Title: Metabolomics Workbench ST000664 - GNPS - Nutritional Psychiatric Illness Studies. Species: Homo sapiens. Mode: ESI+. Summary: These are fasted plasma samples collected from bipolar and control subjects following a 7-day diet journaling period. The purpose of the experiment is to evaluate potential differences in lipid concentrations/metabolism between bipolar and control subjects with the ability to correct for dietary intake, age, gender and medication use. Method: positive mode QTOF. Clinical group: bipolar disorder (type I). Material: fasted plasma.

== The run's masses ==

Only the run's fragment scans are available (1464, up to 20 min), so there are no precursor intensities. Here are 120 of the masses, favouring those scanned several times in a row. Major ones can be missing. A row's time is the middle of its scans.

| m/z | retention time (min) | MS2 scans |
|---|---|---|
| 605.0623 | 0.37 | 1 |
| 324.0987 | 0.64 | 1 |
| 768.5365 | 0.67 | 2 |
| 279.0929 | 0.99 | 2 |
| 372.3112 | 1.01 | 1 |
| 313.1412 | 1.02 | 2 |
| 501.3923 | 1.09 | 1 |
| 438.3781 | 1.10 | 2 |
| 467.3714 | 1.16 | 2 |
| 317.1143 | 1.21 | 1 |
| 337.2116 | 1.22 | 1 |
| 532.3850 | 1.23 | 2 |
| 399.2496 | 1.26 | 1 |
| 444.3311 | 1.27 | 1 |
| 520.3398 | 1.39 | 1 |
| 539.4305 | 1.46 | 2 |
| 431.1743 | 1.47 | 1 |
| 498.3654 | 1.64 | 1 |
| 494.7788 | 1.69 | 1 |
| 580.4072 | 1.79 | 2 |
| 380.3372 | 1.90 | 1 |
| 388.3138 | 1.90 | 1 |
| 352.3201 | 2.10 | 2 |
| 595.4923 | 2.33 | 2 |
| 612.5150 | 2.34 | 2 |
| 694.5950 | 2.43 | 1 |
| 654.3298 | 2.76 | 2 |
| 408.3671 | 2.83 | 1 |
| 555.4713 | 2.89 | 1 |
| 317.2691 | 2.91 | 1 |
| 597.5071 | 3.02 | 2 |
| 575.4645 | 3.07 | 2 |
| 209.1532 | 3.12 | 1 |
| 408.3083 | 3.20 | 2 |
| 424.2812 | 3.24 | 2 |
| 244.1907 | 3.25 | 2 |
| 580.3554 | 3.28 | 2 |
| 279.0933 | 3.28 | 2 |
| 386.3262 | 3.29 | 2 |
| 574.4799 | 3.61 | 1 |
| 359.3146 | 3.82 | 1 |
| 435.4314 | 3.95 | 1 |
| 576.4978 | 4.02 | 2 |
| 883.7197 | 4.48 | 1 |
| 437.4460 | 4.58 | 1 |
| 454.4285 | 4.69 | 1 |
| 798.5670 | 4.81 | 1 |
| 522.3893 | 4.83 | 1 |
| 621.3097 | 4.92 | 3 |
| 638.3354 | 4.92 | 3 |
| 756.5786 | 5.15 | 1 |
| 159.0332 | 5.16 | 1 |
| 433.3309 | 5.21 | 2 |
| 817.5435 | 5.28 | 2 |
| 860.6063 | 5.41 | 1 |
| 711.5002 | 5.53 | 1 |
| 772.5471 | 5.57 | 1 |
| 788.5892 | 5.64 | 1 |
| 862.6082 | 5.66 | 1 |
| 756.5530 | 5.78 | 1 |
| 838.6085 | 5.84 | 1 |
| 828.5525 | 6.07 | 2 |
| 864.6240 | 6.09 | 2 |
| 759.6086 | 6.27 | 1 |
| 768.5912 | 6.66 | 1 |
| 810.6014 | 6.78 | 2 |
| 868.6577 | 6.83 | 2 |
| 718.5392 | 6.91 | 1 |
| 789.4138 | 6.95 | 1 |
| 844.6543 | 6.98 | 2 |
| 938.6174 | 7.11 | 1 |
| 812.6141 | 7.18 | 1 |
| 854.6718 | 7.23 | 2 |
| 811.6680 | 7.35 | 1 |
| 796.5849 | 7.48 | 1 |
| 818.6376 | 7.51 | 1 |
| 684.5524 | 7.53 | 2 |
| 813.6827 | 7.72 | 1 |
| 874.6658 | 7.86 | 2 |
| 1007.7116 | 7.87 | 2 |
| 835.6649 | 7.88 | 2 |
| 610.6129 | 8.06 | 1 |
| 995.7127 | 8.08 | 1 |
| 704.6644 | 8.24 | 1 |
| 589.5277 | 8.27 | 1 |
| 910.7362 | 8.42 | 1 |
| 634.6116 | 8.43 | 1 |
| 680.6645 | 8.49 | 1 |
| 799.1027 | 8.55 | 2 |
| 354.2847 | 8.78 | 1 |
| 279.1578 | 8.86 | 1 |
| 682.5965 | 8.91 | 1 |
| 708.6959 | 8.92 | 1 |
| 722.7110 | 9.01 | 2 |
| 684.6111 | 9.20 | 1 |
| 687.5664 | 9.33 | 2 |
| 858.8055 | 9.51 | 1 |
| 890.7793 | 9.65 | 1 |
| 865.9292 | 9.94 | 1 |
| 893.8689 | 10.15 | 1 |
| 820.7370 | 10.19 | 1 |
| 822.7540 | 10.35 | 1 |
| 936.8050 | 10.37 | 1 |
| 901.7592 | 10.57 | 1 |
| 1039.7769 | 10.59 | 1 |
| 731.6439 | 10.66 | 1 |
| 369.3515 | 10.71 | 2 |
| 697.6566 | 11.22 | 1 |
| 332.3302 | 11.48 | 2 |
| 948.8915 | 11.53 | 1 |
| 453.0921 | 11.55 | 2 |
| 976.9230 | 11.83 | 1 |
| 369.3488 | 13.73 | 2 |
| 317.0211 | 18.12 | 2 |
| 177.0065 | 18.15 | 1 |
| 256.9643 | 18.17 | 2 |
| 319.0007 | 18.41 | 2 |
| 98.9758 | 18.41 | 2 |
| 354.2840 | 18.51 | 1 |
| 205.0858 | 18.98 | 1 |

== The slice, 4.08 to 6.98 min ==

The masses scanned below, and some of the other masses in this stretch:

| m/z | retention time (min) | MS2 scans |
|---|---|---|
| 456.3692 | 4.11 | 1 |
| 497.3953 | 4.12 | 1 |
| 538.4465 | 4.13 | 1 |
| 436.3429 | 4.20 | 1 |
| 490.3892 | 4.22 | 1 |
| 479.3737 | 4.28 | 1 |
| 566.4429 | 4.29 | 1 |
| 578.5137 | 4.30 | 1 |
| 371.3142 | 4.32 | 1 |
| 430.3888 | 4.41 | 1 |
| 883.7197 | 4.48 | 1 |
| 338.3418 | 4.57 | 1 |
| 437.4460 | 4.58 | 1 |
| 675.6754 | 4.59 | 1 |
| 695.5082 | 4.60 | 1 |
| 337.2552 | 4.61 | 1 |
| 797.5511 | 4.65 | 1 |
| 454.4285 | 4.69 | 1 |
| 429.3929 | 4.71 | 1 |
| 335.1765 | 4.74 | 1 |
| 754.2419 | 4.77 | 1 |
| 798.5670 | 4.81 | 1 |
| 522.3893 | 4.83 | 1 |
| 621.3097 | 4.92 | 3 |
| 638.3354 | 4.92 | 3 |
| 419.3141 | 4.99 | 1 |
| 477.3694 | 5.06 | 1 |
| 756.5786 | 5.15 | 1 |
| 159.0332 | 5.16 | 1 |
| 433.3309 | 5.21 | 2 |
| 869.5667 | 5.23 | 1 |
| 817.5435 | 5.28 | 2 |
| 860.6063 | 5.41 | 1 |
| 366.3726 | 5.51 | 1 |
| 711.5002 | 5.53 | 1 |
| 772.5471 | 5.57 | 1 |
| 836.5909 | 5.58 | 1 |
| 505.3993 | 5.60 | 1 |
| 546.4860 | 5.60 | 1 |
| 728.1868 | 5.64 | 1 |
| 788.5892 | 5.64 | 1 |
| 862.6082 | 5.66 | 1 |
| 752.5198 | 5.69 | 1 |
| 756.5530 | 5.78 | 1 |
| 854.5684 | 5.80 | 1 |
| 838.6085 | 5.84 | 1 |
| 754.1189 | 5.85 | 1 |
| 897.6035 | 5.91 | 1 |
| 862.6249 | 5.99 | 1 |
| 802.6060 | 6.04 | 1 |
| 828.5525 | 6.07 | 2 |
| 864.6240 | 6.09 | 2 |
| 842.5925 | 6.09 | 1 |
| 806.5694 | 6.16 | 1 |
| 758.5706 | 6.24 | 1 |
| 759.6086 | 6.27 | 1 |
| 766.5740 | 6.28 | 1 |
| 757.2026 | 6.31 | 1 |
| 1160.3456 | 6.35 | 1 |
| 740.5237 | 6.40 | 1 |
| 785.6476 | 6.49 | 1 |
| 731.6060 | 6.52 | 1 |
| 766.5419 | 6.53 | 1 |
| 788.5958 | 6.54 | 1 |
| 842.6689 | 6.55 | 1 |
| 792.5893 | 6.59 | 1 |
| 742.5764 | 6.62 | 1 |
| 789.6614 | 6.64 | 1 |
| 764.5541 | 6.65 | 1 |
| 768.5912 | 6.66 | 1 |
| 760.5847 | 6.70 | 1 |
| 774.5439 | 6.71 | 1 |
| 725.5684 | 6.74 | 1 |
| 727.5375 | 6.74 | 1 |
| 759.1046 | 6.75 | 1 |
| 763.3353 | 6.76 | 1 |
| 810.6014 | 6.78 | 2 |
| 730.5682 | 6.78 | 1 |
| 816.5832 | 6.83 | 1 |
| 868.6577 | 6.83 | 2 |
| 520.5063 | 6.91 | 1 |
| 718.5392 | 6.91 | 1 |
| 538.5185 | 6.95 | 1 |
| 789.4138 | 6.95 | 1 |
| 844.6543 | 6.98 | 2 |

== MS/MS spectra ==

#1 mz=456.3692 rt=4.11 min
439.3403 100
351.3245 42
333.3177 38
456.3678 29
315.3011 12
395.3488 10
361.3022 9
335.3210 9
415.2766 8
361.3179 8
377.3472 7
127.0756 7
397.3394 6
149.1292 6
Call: Ion C26H50NO5+, likely [M+NH4]+ of C26H46O5; structure open. Estimated probability 0.85.
Peak assignments:
  456.3678: precursor
  439.3403: C26H47O5+
  351.3245: C23H43O2+
  333.3177: C23H41O+
  127.0756: C7H11O2+
Chance of each structure for C26H46O5 [M+NH4]+:
  CCCCCCCCCCCCCCCCCC=C1CC(CO)(COC(C)=O)OC1=O: 0.23
  something else: 0.77

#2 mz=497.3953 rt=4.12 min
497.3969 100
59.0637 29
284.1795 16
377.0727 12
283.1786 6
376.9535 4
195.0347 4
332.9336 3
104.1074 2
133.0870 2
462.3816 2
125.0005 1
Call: Ion formula C28H53N2O5+; adduct and structure open. Another ion of the same compound would help confirm this.

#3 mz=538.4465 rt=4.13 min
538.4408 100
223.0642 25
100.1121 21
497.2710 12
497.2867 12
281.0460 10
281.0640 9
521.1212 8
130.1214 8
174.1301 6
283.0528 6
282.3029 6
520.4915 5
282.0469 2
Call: Small ions: 100.1121 C6H14N+.

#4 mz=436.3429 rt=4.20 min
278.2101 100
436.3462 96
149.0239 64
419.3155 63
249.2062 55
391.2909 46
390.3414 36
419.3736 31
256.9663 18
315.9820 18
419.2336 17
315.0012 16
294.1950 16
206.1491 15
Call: Ion formula probably C26H46NO4+. Estimated probability 0.56.
Peak assignments:
  436.3462: precursor
  419.3155: C26H43O4+
  278.2101: C17H28NO2+
  249.2062: C13H29O4+
  149.0239: C8H5O3+

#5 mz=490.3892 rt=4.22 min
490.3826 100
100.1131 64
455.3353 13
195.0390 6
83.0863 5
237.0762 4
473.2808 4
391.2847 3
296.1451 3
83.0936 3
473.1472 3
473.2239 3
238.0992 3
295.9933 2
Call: Small ions: 100.1131 C6H14N+, 83.0863 C6H11+.

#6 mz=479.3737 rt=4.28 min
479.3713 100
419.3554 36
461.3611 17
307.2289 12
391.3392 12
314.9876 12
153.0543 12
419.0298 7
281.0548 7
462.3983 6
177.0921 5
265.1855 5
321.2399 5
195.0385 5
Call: Ion formula probably C29H51O5+. Estimated probability 0.54.
Peak assignments:
  479.3713: precursor
  461.3611: C29H49O4+
  419.3554: C27H47O3+
  307.2289: C19H31O3+
  177.0921: C11H13O2+
  153.0543: C8H9O3+

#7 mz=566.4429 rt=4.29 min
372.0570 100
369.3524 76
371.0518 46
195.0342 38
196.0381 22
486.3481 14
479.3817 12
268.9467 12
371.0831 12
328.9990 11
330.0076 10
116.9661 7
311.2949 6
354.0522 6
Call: Ion formula probably C33H60NO6+. This scan alone may not settle the call. Some main peaks are unassigned, so the spectrum may be mixed.

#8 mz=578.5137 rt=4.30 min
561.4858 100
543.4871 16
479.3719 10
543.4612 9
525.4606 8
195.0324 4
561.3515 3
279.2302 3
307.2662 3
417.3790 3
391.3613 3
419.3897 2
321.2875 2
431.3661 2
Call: Ranked ion formulas (unconfirmed): C36H68NO4+, score 0.78. The first would be C36H64O4 as [M+NH4]+.

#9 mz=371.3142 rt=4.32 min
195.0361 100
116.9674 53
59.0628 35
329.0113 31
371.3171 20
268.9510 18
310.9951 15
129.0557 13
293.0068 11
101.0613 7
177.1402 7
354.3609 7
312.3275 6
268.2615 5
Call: Ion formula C22H43O4+; adduct and structure open. This scan alone may not settle the call. Some main peaks are unassigned, so the spectrum may be mixed.

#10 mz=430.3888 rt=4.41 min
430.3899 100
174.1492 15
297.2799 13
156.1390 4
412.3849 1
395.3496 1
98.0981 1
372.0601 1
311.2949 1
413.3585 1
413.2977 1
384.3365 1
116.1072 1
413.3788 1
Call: Ion C25H52NO4+, likely [M+H]+ of C25H51NO4; structure open. Estimated probability 0.97.
Peak assignments:
  430.3899: precursor
  395.3496: C25H47O3+
  311.2949: C20H39O2+
  297.2799: C19H37O2+
  174.1492: C9H20NO2+
  156.1390: C9H18NO+
  116.1072: C6H14NO+
Chance of each structure for C25H51NO4 [M+H]+:
  CCCCCCCCCCCCCCCC(=O)OC(C)CN(CC(C)O)CC(C)O (in silico): 0.17
  something else: 0.83

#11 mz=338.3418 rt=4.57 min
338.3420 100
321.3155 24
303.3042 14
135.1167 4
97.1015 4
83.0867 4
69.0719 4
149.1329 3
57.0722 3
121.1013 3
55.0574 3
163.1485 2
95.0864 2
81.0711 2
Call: Lipid FA 22:1 amide (C22H43NO, [M+H]+), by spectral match. Double-bond position and branching are not determined.
Peak assignments:
  338.3420: precursor
  321.3155: C22H41O+
  303.3042: C22H39+
  163.1485: C12H19+
  149.1329: C11H17+
  135.1167: C10H15+
  121.1013: C9H13+
  97.1015: C7H13+
  95.0864: C7H11+
  83.0867: C6H11+
  81.0711: C6H9+

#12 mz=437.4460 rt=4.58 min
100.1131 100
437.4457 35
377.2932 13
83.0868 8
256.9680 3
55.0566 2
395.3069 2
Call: Ion C28H57N2O+, likely [M+H]+ of C28H56N2O; structure open. Estimated probability 0.95.
Peak assignments:
  437.4457: precursor
  100.1131: C6H14N+
  83.0868: C6H11+

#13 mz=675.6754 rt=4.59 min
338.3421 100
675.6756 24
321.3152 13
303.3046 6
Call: Comes out with scan 11, and together they fit one molecule, C22H43NO, as [M+H]+ there and [2M+H]+ here. So this ion is probably C44H87N2O2+.
Peak assignments:
  675.6756: precursor
  338.3421: C22H44NO+
  321.3152: C22H41O+
  303.3046: C22H39+

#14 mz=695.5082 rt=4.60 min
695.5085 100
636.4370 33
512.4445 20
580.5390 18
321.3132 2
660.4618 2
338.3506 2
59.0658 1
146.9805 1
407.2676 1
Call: [M+Na]+ of SM 32:2;O2, C37H73N2O6P. Estimated probability 0.96.
Peak assignments:
  695.5085: precursor
  636.4370: C34H64NNaO6P+

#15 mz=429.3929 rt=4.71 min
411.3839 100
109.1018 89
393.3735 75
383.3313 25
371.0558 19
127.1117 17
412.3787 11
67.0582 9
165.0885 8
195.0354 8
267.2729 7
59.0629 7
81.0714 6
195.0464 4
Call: Ranked ion formulas (unconfirmed): C26H53O4+, score 0.93. The first would be C26H52O4 as [M+H]+. Under C26H53O4+: fragments: 411.3839 C26H51O3+, 393.3735 C26H49O2+, 127.1117 C8H15O+, 109.1018 C8H13+, 81.0714 C6H9+. Neutral losses: H2O to 411.3839, 2 H2O to 393.3735.

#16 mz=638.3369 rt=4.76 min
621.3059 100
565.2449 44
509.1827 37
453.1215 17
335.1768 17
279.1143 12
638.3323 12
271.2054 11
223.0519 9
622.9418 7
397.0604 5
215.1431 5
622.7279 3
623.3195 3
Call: Ion formula probably C33H54NO7P2+. Estimated probability 0.59.
Peak assignments:
  638.3323: precursor
  565.2449: C29H43O7P2+
  509.1827: C25H35O7P2+
  453.1215: C21H27O7P2+
  397.0604: C17H19O7P2+
  271.2054: C19H27O+
  215.1431: C15H19O+
Chance of each structure for C33H50O7P2 [M+NH4]+:
  CC(C)(C)c1ccc(OP2OCC3(CO2)COP(=O)(Oc2ccc(C(C)(C)C)cc2C(C)(C)C)OC3)c(C(C)(C)C)c1: 0.39
  something else: 0.61

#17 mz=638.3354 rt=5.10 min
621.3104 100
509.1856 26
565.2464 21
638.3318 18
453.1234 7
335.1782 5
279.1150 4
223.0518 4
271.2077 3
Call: Ion formula probably C33H54NO7P2+. Estimated probability 0.59.
Peak assignments:
  638.3318: precursor
  621.3104: C33H51O7P2+
  565.2464: C29H43O7P2+
  509.1856: C25H35O7P2+
  453.1234: C21H27O7P2+
Chance of each structure for C33H50O7P2 [M+NH4]+:
  CC(C)(C)c1ccc(OP2OCC3(CO2)COP(=O)(Oc2ccc(C(C)(C)C)cc2C(C)(C)C)OC3)c(C(C)(C)C)c1: 0.39
  something else: 0.61

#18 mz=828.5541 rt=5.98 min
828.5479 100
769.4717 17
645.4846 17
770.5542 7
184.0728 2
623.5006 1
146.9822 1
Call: Ion formula C46H80NNaO8P+; adduct and structure open.

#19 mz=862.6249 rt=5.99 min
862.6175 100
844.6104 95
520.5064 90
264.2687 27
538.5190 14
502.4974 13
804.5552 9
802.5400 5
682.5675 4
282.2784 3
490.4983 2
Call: Ion C46H88NO13+; neutral C46H87NO13, RDBE 4; structure open.
Peak assignments:
  862.6175: precursor
  844.6104: C46H86NO12+
  804.5552: C42H78NO13+
  682.5675: C40H76NO7+
  538.5190: C34H68NO3+
  520.5064: C34H66NO2+
  502.4974: C34H64NO+
  264.2687: C18H34N+

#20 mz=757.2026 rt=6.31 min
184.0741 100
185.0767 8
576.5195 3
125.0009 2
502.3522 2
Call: Not annotated.

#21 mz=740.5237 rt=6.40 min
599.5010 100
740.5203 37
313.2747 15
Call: PE 36:4, C41H74NO8P, [M+H]+; phosphatidylethanolamine by its class-specific fragments.
Peak assignments:
  740.5203: precursor
  599.5010: C39H67O4+
  313.2747: C19H37O3+

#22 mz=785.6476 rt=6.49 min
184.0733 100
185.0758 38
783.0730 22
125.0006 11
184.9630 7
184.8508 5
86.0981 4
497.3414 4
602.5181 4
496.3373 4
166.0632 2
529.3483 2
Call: Fragments are those of a sphingomyelin. Mass fits SM 40:2;O2, C45H89N2O6P, as [M+H]+.
Peak assignments:
  184.0733: C5H15NO4P+
  125.0006: C2H6O4P+

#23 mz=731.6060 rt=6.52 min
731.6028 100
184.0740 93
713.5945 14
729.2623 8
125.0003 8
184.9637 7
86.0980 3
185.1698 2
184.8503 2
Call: Level 3: SM 36:1;O2 | C41H83N2O6P | [M+H]+.
Peak assignments:
  731.6028: precursor
  713.5945: C41H82N2O5P+
  184.0740: C5H15NO4P+
  125.0003: C2H6O4P+

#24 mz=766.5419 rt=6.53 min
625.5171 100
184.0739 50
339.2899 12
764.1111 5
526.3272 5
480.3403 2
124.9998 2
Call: Ion formula probably C43H77NO8P+. This scan alone may not settle the call.

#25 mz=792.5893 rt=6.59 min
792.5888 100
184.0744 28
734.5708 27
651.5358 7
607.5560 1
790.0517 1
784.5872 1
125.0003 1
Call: [M+H]+ of PC O-38:6, C46H82NO7P (rule-based lipid annotation).
Peak assignments:
  792.5888: precursor
  184.0744: C5H15NO4P+

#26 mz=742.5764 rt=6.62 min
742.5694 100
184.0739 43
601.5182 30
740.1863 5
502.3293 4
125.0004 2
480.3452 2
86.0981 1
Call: [M+H]+ of PC O-34:3, C42H80NO7P (rule-based lipid annotation).
Peak assignments:
  742.5694: precursor
  601.5182: C39H69O4+
  502.3293: C26H49NO6P+
  480.3452: C24H51NO6P+
  184.0739: C5H15NO4P+
  125.0004: C2H6O4P+

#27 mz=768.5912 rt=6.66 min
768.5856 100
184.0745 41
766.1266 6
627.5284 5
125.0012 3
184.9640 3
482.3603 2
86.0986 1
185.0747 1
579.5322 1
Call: Level 3: PC O-36:4 | C44H82NO7P | [M+H]+.
Peak assignments:
  768.5856: precursor
  482.3603: C24H53NO6P+
  184.0745: C5H15NO4P+
  125.0012: C2H6O4P+

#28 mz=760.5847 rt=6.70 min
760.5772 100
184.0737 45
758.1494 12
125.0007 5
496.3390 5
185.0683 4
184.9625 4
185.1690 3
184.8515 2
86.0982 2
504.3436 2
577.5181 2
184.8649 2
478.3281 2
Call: Fragments are those of a phosphatidylcholine. Mass fits PC 34:1, C42H82NO8P, as [M+H]+.
Peak assignments:
  577.5181: C37H69O4+
  504.3436: C26H51NO6P+
  496.3390: C24H51NO7P+
  184.0737: C5H15NO4P+
  125.0007: C2H6O4P+

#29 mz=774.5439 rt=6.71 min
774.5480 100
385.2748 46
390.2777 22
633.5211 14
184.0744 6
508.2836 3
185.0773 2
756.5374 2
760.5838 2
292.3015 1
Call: Ion formula C45H77NO7P+; adduct and structure open. Estimated probability 1.00. Class: Glycerophospholipids.
Peak assignments:
  774.5480: precursor
  508.2836: C27H43NO6P+
  184.0744: C5H15NO4P+

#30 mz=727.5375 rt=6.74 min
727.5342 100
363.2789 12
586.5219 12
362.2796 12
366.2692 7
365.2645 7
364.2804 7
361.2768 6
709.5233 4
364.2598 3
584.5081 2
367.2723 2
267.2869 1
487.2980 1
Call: Ranked ion formulas (unconfirmed): C42H71N4O6+, score 0.11. Neutral losses: C2H8NO4P to 586.5219.

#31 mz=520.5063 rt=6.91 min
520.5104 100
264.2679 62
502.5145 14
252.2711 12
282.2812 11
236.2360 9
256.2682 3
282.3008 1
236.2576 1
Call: Ion formula C34H66NO2+; adduct and structure open. Estimated probability 1.00.
Peak assignments:
  520.5104: precursor
  282.2812: C18H36NO+
  264.2679: C18H34N+
  252.2711: C17H34N+
  236.2360: C16H30N+

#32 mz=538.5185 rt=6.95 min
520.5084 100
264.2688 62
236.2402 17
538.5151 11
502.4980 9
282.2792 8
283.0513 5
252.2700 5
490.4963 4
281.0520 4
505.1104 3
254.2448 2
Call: [M+H]+ of Cer 18:1;O2/16:0, C34H67NO3 (rule-based lipid annotation). Double-bond positions are not determined.
Peak assignments:
  538.5151: precursor
  520.5084: C34H66NO2+
  502.4980: C34H64NO+
  490.4963: C33H64NO+
  282.2792: C18H36NO+
  264.2688: C18H34N+
  252.2700: C17H34N+

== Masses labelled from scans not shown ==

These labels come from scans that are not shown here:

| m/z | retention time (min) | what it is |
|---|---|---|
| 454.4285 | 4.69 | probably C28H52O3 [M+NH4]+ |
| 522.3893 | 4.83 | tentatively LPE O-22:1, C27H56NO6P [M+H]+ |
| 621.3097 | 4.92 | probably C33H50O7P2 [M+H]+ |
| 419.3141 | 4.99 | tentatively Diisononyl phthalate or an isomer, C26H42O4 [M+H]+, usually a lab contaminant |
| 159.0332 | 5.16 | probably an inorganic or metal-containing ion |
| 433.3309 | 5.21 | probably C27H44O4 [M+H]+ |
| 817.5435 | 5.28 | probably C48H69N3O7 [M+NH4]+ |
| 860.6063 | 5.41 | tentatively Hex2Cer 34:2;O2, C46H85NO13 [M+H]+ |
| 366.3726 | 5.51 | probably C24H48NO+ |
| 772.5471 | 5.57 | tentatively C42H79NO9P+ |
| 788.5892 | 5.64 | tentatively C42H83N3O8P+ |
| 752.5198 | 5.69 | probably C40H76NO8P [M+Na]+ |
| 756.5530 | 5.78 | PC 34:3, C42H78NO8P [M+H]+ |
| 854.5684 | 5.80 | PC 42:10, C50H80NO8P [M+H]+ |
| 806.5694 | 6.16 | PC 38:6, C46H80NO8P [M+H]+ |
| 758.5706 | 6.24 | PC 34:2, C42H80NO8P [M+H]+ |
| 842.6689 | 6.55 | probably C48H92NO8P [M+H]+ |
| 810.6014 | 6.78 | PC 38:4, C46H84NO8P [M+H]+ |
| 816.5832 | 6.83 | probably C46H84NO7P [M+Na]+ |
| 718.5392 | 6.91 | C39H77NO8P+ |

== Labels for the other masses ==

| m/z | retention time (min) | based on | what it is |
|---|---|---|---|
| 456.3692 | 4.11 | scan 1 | probably C26H46O5 [M+NH4]+ |
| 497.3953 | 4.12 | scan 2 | probably C28H53N2O5+ |
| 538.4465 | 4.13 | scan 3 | no label |
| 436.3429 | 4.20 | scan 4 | tentatively C26H46NO4+ |
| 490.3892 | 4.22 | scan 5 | no label |
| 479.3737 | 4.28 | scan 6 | tentatively C29H51O5+ |
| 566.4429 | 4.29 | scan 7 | tentatively C33H60NO6+ (the spectrum may be mixed) |
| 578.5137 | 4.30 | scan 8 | no label |
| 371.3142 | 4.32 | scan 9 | probably C22H43O4+ (the spectrum may be mixed) |
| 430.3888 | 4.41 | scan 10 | probably C25H51NO4 [M+H]+ |
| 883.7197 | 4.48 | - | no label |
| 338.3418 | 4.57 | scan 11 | putatively FA 22:1 amide, C22H43NO [M+H]+, usually a lab contaminant |
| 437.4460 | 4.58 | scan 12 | probably C28H56N2O [M+H]+ |
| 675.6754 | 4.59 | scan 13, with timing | probably [2M+H]+ of the molecule that gives 338.3418 (putatively FA 22:1 amide), usually a lab contaminant |
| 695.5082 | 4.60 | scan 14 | SM 32:2;O2, C37H73N2O6P [M+Na]+ |
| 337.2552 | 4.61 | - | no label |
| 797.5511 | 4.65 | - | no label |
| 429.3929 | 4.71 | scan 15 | no label |
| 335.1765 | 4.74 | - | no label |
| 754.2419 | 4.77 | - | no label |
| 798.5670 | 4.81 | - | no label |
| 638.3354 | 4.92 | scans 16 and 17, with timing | probably [M+NH4]+ of the molecule that gives 621.3097 (C33H50O7P2) |
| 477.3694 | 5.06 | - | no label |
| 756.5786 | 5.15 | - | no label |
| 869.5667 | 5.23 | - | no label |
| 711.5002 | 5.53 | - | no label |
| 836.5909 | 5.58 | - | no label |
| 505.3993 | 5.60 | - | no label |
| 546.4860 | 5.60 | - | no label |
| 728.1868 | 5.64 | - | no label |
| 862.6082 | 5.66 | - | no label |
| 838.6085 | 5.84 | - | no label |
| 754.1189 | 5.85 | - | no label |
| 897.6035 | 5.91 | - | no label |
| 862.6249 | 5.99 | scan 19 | C46H88NO13+ |
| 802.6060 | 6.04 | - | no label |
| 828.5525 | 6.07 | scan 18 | probably C46H80NNaO8P+ |
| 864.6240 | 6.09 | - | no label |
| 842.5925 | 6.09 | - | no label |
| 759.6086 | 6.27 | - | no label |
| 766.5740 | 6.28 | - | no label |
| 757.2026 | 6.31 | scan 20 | no label |
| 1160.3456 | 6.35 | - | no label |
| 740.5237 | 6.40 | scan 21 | PE 36:4, C41H74NO8P [M+H]+ |
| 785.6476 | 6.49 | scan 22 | SM 40:2;O2, C45H89N2O6P [M+H]+ |
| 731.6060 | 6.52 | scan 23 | SM 36:1;O2, C41H83N2O6P [M+H]+ |
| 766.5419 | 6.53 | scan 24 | tentatively C43H77NO8P+ |
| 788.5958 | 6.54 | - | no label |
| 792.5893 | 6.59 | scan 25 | PC O-38:6, C46H82NO7P [M+H]+ |
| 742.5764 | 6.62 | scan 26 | PC O-34:3, C42H80NO7P [M+H]+ |
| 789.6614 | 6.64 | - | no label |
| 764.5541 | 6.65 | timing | probably [M+Na]+ of the molecule that gives 742.5764 (PC O-34:3) |
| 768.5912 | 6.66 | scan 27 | PC O-36:4, C44H82NO7P [M+H]+ |
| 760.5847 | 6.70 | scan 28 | PC 34:1, C42H82NO8P [M+H]+ |
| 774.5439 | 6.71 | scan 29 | C45H77NO7P+ |
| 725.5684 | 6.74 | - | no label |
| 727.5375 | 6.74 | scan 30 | no label |
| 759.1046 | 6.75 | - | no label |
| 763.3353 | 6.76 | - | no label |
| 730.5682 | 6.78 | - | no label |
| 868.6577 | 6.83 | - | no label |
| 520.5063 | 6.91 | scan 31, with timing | probably [M+H-H2O]+ of the molecule that gives 538.5185 (Cer 18:1;O2/16:0) |
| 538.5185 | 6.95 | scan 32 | Cer 18:1;O2/16:0, C34H67NO3 [M+H]+ |
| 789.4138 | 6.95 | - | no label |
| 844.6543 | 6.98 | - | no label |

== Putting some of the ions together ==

- At 4.57 min, 2 masses probably come from one molecule, putatively FA 22:1 amide (C22H43NO), usually a lab contaminant: 338.3418 [M+H]+ and 675.6754 [2M+H]+.
- At 4.92 min, 2 masses probably come from one molecule, C33H50O7P2: 621.3097 [M+H]+ and 638.3354 [M+NH4]+.
- At 6.62 min, 2 masses probably come from one molecule, PC O-34:3 (C42H80NO7P): 742.5764 [M+H]+ and 764.5541 [M+Na]+.
- At 6.95 min, 2 masses probably come from one molecule, Cer 18:1;O2/16:0 (C34H67NO3): 538.5185 [M+H]+ and 520.5063 [M+H-H2O]+.